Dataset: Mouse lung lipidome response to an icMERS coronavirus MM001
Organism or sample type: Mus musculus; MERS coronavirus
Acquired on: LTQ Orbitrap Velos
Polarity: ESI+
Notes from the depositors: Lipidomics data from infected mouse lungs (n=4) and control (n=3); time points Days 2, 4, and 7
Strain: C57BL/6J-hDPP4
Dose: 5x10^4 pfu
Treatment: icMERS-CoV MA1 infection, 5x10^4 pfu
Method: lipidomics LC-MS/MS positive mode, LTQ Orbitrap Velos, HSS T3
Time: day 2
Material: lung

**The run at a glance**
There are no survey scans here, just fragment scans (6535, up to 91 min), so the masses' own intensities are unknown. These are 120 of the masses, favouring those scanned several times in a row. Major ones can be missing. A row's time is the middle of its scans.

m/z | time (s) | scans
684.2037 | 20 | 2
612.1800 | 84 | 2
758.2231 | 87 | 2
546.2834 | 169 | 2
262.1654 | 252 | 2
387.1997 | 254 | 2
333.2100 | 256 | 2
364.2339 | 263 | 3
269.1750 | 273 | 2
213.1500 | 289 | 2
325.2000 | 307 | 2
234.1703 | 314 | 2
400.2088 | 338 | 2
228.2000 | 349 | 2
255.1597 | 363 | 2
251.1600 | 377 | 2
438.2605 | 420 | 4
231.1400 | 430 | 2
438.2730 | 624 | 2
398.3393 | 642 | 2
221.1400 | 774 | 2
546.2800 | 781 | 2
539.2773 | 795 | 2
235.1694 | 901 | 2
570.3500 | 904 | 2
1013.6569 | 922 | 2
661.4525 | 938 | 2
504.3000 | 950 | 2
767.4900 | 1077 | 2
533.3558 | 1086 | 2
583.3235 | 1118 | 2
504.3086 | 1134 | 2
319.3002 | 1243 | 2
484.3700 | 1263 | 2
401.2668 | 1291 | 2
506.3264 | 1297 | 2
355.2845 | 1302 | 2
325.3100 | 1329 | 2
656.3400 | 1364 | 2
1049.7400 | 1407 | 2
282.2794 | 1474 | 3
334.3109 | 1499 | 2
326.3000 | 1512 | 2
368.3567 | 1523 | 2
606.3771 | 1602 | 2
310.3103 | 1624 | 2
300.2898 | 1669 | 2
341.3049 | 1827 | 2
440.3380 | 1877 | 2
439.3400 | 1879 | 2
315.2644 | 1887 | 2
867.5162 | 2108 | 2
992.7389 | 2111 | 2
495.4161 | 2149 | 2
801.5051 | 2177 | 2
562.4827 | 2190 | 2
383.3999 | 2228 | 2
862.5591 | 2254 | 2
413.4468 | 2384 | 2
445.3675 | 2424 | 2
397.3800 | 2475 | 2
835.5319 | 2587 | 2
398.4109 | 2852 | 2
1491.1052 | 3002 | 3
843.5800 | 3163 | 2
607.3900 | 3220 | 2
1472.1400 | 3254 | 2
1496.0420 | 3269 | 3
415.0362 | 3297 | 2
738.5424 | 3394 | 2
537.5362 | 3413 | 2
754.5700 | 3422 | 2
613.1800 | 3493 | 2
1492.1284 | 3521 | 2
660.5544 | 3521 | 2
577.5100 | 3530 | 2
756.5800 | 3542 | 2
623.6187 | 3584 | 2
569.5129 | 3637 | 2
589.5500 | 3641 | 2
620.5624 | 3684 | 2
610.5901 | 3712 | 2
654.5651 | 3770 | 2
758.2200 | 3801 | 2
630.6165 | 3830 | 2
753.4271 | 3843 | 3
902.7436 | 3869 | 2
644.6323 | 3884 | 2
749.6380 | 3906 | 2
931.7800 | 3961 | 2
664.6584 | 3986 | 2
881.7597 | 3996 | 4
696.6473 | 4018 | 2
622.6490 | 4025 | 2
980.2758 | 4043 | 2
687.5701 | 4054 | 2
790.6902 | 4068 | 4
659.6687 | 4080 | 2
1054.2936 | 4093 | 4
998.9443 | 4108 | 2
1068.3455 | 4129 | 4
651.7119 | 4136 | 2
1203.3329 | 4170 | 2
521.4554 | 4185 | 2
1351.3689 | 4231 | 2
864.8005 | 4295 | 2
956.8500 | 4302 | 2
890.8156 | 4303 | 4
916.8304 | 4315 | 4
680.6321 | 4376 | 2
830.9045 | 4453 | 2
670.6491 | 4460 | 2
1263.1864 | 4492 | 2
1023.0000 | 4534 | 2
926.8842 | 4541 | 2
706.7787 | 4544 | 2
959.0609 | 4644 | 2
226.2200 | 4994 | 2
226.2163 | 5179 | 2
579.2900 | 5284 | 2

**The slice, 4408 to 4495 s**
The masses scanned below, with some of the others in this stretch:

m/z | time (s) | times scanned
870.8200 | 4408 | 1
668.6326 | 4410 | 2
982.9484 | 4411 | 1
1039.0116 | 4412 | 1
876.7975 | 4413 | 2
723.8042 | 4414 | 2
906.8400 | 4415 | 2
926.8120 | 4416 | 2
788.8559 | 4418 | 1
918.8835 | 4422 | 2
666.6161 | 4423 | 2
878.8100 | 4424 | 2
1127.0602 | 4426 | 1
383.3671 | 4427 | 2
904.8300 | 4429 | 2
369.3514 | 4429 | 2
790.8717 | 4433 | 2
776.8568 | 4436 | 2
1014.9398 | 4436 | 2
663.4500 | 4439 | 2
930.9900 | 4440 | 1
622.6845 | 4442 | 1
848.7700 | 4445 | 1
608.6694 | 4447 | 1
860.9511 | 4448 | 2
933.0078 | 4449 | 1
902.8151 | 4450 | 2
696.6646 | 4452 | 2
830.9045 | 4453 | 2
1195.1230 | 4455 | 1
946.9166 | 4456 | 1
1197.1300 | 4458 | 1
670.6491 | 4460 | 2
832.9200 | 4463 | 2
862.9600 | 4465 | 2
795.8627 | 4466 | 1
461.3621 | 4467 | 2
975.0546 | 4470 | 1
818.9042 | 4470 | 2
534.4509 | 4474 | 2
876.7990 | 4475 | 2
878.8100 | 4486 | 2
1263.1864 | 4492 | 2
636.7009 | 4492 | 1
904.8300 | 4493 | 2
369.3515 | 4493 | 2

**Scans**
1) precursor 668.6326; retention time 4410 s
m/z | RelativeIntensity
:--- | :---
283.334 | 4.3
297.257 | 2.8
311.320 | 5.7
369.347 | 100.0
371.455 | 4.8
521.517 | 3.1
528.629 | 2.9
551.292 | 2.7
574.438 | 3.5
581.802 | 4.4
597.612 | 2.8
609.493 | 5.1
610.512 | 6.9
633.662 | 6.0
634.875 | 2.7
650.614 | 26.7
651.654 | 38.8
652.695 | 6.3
Ion formula C45H82NO2+; adduct and structure open.

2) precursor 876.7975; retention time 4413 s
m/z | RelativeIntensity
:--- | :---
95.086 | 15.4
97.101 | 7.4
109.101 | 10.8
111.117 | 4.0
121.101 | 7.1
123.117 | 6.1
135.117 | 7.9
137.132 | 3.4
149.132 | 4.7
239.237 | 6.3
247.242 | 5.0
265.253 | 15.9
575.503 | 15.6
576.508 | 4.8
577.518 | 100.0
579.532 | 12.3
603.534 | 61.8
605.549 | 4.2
triacylglycerol; TG 52:2; C55H102O6; [M+NH4]+. Only the total of carbons and double bonds is known.
Peaks:
  605.549 C39H73O4+
  603.534 C39H71O4+
  579.532 C37H71O4+
  577.518 C37H69O4+
  575.503 C37H67O4+
  265.253 C18H33O+
  247.242 C18H31+
  239.237 C16H31O+
  149.132 C11H17+
  135.117 C10H15+
  123.117 C9H15+
  121.101 C9H13+
  109.101 C8H13+
  97.101 C7H13+
  95.086 C7H11+

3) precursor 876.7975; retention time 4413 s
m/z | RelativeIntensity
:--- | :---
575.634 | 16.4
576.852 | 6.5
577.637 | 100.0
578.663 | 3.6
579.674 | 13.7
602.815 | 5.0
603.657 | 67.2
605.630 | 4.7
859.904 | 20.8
Ion formula C55H106NO6+; adduct and structure open. This scan alone may not settle the call.

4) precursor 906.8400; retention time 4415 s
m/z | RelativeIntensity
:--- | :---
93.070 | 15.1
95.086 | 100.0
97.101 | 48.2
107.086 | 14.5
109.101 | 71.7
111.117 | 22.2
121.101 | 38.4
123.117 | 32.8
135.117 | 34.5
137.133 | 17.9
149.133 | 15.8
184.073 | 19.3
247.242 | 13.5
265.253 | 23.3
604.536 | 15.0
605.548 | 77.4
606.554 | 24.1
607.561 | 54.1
C57H112NO6+; most likely C57H108O6 as [M+NH4]+. No structure assigned. Class: Glycerolipids.
Peaks:
  605.548 C39H73O4+
  265.253 C18H33O+
  247.242 C18H31+
  149.133 C11H17+
  137.133 C10H17+
  135.117 C10H15+
  123.117 C9H15+
  121.101 C9H13+
  111.117 C8H15+
  109.101 C8H13+
  107.086 C8H11+
  97.101 C7H13+
  95.086 C7H11+
  93.070 C7H9+

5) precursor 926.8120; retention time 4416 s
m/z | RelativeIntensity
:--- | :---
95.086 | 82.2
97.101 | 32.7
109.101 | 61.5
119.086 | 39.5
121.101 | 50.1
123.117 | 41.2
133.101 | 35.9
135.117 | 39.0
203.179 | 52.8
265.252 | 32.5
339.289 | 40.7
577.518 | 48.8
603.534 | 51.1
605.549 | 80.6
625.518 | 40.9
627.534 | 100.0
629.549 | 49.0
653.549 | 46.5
Lipid: TG 56:5 (C59H104O6, [M+NH4]+). Only the total of carbons and double bonds is known.
Peaks:
  653.549 C43H73O4+
  629.549 C41H73O4+
  627.534 C41H71O4+
  625.518 C41H69O4+
  605.549 C39H73O4+
  603.534 C39H71O4+
  577.518 C37H69O4+
  339.289 C21H39O3+
  265.252 C18H33O+
  203.179 C15H23+
  135.117 C10H15+
  133.101 C10H13+
  123.117 C9H15+
  121.101 C9H13+
  119.086 C9H11+
  109.101 C8H13+
  97.101 C7H13+
  95.086 C7H11+

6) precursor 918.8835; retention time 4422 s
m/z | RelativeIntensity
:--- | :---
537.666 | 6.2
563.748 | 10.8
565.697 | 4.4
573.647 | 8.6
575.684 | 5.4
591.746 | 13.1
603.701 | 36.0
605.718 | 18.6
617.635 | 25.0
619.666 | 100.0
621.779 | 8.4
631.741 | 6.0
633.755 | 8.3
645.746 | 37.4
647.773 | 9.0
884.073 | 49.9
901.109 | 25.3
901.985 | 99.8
Ion formula probably C59H116NO5+. This scan alone may not settle the call.

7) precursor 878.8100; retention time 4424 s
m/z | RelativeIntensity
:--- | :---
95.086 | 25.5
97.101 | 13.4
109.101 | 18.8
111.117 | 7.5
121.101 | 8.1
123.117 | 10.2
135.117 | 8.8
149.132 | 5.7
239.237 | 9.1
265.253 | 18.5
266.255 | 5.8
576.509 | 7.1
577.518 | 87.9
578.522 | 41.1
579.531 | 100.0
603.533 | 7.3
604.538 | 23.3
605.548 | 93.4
C55H108NO6+; most likely C55H104O6 as [M+NH4]+. No structure assigned.
Peaks:
  605.548 C39H73O4+
  579.531 C37H71O4+
  577.518 C37H69O4+
  265.253 C18H33O+
  239.237 C16H31O+
  149.132 C11H17+
  135.117 C10H15+
  123.117 C9H15+
  121.101 C9H13+
  111.117 C8H15+
  109.101 C8H13+
  97.101 C7H13+
  95.086 C7H11+

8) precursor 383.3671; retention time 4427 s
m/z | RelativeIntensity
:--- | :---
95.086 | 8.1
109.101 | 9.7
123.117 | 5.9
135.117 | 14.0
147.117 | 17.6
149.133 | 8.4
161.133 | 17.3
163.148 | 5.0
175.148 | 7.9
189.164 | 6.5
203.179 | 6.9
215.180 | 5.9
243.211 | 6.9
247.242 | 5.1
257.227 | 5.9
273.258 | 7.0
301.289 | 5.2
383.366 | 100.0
Ion formula C28H47+; adduct and structure open. Class: Steroids and steroid derivatives.
Peaks:
  383.366 precursor
  301.289 C22H37+ loss of C6H10
  273.258 C20H33+ loss of C8H14
  257.227 C19H29+ loss of C9H18
  247.242 C18H31+ loss of C10H16
  243.211 C18H27+ loss of C10H20
  215.180 C16H23+ loss of C12H24
  203.179 C15H23+ loss of C13H24
  189.164 C14H21+ loss of C14H26
  175.148 C13H19+
  163.148 C12H19+
  161.133 C12H17+
  149.133 C11H17+
  147.117 C11H15+
  135.117 C10H15+
  123.117 C9H15+
  109.101 C8H13+
  95.086 C7H11+

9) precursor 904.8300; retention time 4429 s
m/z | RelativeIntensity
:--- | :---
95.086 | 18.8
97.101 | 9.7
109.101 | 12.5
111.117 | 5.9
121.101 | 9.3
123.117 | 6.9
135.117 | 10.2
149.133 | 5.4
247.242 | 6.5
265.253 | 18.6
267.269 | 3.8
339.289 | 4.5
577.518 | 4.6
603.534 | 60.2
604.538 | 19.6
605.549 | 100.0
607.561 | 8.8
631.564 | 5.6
Lipid: TG 54:2 (C57H106O6, [M+NH4]+).
Peaks:
  631.564 C41H75O4+
  605.549 C39H73O4+
  603.534 C39H71O4+
  577.518 C37H69O4+
  339.289 C21H39O3+
  265.253 C18H33O+
  247.242 C18H31+
  149.133 C11H17+
  135.117 C10H15+
  123.117 C9H15+
  121.101 C9H13+
  111.117 C8H15+
  109.101 C8H13+
  97.101 C7H13+
  95.086 C7H11+

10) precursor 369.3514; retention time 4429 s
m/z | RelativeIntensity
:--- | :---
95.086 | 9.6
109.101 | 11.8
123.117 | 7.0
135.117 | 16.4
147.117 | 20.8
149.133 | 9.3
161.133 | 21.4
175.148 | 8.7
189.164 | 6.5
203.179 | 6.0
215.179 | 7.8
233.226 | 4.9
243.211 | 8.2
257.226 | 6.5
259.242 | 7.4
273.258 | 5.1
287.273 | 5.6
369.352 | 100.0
Ion formula C27H45+; adduct and structure open. Class: Steroids and steroid derivatives.
Peaks:
  369.352 precursor
  287.273 C21H35+ loss of C6H10
  273.258 C20H33+ loss of C7H12
  259.242 C19H31+ loss of C8H14
  257.226 C19H29+ loss of C8H16
  243.211 C18H27+ loss of C9H18
  233.226 C17H29+ loss of C10H16
  215.179 C16H23+ loss of C11H22
  203.179 C15H23+ loss of C12H22
  189.164 C14H21+ loss of C13H24
  175.148 C13H19+ loss of C14H26
  161.133 C12H17+
  149.133 C11H17+
  147.117 C11H15+
  135.117 C10H15+
  123.117 C9H15+
  109.101 C8H13+
  95.086 C7H11+

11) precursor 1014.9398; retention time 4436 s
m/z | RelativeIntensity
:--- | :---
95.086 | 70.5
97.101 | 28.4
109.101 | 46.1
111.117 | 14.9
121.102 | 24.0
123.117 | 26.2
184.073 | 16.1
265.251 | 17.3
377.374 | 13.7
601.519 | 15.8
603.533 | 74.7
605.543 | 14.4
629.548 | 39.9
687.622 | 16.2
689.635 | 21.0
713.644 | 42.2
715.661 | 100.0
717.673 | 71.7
Ion formula C65H124NO6+; adduct and structure open. Class: Glycerolipids.
Peaks:
  717.673 C47H89O4+
  715.661 C47H87O4+
  713.644 C47H85O4+
  629.548 C41H73O4+
  603.533 C39H71O4+
  601.519 C39H69O4+
  265.251 C18H33O+
  123.117 C9H15+
  121.102 C9H13+
  111.117 C8H15+
  109.101 C8H13+
  97.101 C7H13+
  95.086 C7H11+

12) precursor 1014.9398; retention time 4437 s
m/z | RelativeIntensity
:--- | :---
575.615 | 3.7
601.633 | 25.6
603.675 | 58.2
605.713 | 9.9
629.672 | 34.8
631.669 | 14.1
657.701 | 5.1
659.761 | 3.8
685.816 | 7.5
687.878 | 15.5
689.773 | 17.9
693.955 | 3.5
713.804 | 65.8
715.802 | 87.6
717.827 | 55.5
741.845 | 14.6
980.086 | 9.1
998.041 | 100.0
Ion formula probably C65H124NO6+.

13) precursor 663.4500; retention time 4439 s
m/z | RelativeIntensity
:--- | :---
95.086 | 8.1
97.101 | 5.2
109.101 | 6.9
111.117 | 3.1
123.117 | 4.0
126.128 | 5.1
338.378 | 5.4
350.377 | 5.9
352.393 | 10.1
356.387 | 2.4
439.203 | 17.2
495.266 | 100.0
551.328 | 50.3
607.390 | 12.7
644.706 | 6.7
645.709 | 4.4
Formula C42H63O4P, ion [M+H]+. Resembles Tris(2,4-di-tert-butylphenyl)phosphate (CC(C)(C)c1ccc(OP(=O)(Oc2ccc(C(C)(C)C)cc2C(C)(C)C)Oc2ccc(C(C)(C)C)cc2C(C)(C)C)c(C(C)(C)C)c1) but not peak for peak; possibly an isomer. (Organic phosphoric acids and derivatives).
Peaks:
  607.390 C38H56O4P+ loss of C4H8
  551.328 C34H48O4P+ loss of C8H16
  495.266 C30H40O4P+ loss of C12H24
  439.203 C26H32O4P+

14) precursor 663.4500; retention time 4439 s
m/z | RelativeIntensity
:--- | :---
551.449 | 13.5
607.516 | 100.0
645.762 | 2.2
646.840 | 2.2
Ion formula C42H64O4P+; adduct and structure open. This scan alone may not settle the call.

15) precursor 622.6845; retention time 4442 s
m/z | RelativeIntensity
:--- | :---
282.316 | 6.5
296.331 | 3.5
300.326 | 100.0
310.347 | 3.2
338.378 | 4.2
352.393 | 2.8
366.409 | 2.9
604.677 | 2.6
Ion formula probably C42H88NO+.
Peaks:
  338.378 C23H48N+
  300.326 C19H42NO+
  282.316 C19H40N+

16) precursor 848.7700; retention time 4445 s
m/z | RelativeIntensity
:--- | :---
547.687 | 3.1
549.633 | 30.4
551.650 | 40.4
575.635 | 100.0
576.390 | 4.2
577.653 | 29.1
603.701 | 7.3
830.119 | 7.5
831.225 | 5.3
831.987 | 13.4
Ion formula probably C53H102NO6+.
Peaks:
  549.633 C39H81+

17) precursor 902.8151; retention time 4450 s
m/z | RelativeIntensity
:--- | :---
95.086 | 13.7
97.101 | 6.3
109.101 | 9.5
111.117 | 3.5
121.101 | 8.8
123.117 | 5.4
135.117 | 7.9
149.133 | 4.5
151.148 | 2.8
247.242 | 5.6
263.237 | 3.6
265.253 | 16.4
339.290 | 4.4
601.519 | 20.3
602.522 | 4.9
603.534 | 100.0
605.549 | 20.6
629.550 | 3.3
Lipid: TG 54:3 (C57H104O6, [M+NH4]+). Only the total of carbons and double bonds is known.
Peaks:
  605.549 C39H73O4+
  603.534 C39H71O4+
  601.519 C39H69O4+
  339.290 C21H39O3+
  265.253 C18H33O+
  247.242 C18H31+
  149.133 C11H17+
  135.117 C10H15+
  123.117 C9H15+
  121.101 C9H13+
  109.101 C8H13+
  97.101 C7H13+
  95.086 C7H11+

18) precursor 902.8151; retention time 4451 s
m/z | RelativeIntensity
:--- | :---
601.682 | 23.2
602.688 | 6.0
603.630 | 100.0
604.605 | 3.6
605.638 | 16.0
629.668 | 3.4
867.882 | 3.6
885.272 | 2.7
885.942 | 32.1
Ion formula C57H108NO6+; adduct and structure open. Class: Glycerolipids. This scan alone may not settle the call.

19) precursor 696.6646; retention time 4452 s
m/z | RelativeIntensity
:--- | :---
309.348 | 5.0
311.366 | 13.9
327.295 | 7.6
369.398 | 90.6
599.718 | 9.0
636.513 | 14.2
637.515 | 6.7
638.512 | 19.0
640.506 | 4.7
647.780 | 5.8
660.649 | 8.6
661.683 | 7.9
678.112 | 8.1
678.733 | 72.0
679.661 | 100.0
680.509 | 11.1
Ion formula probably C47H86NO2+.
Peaks:
  660.649 C47H82N+ loss of 2 H2O
  311.366 C22H47+

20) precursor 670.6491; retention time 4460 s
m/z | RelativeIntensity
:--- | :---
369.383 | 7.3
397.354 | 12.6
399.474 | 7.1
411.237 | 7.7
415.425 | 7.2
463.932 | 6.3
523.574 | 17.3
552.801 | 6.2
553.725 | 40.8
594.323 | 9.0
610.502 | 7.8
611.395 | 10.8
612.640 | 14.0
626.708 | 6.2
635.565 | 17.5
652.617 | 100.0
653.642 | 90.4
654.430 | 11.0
Ion formula probably C45H84NO2+.
Chance of each structure for C45H80O2 [M+NH4]+:
  CCCCCCCCCCCCCCCCCC(=O)OC1CCC2(C)C(=CCC3C2CCC2(C)C(C(C)CCCC(C)C)CCC32)C1 11%
  other 89%
Peaks:
  612.640 C43H82N+ loss of C2H2O2

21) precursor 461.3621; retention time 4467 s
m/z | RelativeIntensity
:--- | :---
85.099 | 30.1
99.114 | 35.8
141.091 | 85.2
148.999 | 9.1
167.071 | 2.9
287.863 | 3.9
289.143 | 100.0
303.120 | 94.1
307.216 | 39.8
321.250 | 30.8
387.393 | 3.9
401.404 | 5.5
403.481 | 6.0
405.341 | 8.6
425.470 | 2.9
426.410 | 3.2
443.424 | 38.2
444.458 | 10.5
Ion formula probably C29H49O4+. This scan alone may not settle the call. Much of the strong signal is not assigned to this ion.

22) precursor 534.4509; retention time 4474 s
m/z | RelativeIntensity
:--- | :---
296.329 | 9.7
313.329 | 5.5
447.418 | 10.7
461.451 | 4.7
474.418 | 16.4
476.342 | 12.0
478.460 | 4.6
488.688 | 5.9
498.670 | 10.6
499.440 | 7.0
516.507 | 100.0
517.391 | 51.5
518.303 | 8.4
Ion formula probably C33H60NO4+. This scan alone may not settle the call.

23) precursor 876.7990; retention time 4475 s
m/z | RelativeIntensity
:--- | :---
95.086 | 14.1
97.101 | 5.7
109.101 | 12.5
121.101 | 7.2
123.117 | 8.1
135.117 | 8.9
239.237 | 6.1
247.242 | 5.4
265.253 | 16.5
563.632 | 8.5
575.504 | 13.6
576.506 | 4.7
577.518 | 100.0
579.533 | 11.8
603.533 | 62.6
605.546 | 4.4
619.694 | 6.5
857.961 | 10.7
Lipid: TG 52:2 (C55H102O6, [M+NH4]+).
Peaks:
  605.546 C39H73O4+
  603.533 C39H71O4+
  579.533 C37H71O4+
  577.518 C37H69O4+
  575.504 C37H67O4+
  265.253 C18H33O+
  247.242 C18H31+
  239.237 C16H31O+
  135.117 C10H15+
  123.117 C9H15+
  121.101 C9H13+
  109.101 C8H13+
  97.101 C7H13+
  95.086 C7H11+

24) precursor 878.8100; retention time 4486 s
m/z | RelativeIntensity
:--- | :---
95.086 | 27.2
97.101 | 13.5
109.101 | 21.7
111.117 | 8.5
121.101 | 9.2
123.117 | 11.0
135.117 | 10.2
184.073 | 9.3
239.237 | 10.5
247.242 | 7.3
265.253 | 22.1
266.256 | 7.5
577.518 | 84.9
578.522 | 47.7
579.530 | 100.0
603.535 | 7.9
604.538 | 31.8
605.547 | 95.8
C55H108NO6+; most likely C55H104O6 as [M+NH4]+. No structure assigned. Class: Glycerolipids.
Peaks:
  605.547 C39H73O4+
  579.530 C37H71O4+
  577.518 C37H69O4+
  265.253 C18H33O+
  247.242 C18H31+
  239.237 C16H31O+
  135.117 C10H15+
  123.117 C9H15+
  121.101 C9H13+
  111.117 C8H15+
  109.101 C8H13+
  97.101 C7H13+
  95.086 C7H11+

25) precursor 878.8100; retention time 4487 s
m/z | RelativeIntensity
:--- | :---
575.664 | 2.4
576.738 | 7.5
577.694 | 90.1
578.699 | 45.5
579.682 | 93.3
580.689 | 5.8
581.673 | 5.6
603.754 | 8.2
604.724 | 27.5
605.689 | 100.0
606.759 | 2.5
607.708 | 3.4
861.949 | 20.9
Ion formula C55H108NO6+; adduct and structure open. This scan alone may not settle the call.

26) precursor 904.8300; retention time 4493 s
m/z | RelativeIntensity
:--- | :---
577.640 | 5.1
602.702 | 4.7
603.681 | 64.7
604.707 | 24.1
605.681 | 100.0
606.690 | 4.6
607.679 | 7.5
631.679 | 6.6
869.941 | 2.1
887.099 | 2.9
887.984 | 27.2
Ion formula probably C57H110NO6+.
Peaks:
  631.679 C44H87O+
  607.679 C42H87O+
  606.690 C42H88N+
  603.681 C43H87+

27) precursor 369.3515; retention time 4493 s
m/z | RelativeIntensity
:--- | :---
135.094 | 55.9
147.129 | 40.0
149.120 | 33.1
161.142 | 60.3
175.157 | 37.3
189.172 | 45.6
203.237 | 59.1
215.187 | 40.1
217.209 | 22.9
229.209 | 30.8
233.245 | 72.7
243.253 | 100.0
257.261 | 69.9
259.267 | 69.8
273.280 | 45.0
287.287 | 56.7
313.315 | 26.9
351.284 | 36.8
Ion formula C27H45+; adduct and structure open. This scan alone may not settle the call. Much of the strong signal is not assigned to this ion.

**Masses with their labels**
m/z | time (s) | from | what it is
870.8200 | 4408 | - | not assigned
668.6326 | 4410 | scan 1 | probably C45H82NO2+
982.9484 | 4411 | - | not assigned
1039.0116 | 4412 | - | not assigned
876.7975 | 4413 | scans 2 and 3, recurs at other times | TG 52:2, C55H102O6 [M+NH4]+ (perhaps background, or a peak's tail)
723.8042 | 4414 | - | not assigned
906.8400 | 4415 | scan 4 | probably C57H108O6 [M+NH4]+
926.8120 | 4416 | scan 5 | TG 56:5, C59H104O6 [M+NH4]+
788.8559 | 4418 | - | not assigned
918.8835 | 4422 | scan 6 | tentatively C59H116NO5+
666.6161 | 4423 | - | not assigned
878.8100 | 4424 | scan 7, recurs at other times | probably C55H104O6 [M+NH4]+ (perhaps background, or a peak's tail)
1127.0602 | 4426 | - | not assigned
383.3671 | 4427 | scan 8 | C28H47+
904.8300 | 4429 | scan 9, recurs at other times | TG 54:2, C57H106O6 [M+NH4]+ (perhaps background, or a peak's tail)
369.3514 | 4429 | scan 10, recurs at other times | C27H45+ (perhaps background, or a peak's tail)
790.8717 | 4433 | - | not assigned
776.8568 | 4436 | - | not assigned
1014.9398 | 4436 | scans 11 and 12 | C65H124NO6+
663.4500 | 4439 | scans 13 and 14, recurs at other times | tentatively Tris(2,4-di-tert-butylphenyl)phosphate or an isomer, C42H63O4P [M+H]+, usually a lab contaminant (perhaps background, or a peak's tail)
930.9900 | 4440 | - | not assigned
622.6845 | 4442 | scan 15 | tentatively C42H88NO+
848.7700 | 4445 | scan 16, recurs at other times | tentatively C53H102NO6+ (perhaps background, or a peak's tail)
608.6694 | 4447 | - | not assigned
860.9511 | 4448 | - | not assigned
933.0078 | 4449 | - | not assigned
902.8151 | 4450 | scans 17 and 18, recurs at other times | TG 54:3, C57H104O6 [M+NH4]+ (perhaps background, or a peak's tail)
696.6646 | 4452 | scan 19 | tentatively C47H86NO2+
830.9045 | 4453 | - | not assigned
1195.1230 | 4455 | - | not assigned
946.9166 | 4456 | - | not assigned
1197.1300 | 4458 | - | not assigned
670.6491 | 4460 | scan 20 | tentatively C45H84NO2+
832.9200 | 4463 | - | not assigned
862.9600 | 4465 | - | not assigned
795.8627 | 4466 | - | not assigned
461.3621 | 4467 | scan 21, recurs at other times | tentatively C29H49O4+ (the spectrum may be mixed) (perhaps background, or a peak's tail)
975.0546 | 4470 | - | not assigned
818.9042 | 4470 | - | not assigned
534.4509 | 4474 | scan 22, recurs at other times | tentatively C33H60NO4+ (perhaps background, or a peak's tail)
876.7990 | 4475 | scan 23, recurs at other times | TG 52:2, C55H102O6 [M+NH4]+ (perhaps background, or a peak's tail)
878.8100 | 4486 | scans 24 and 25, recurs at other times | probably C55H104O6 [M+NH4]+ (perhaps background, or a peak's tail)
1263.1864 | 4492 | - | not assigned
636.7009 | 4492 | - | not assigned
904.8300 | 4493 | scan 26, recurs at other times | tentatively C57H110NO6+ (perhaps background, or a peak's tail)
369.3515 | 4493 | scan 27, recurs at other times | probably C27H45+ (the spectrum may be mixed) (perhaps background, or a peak's tail)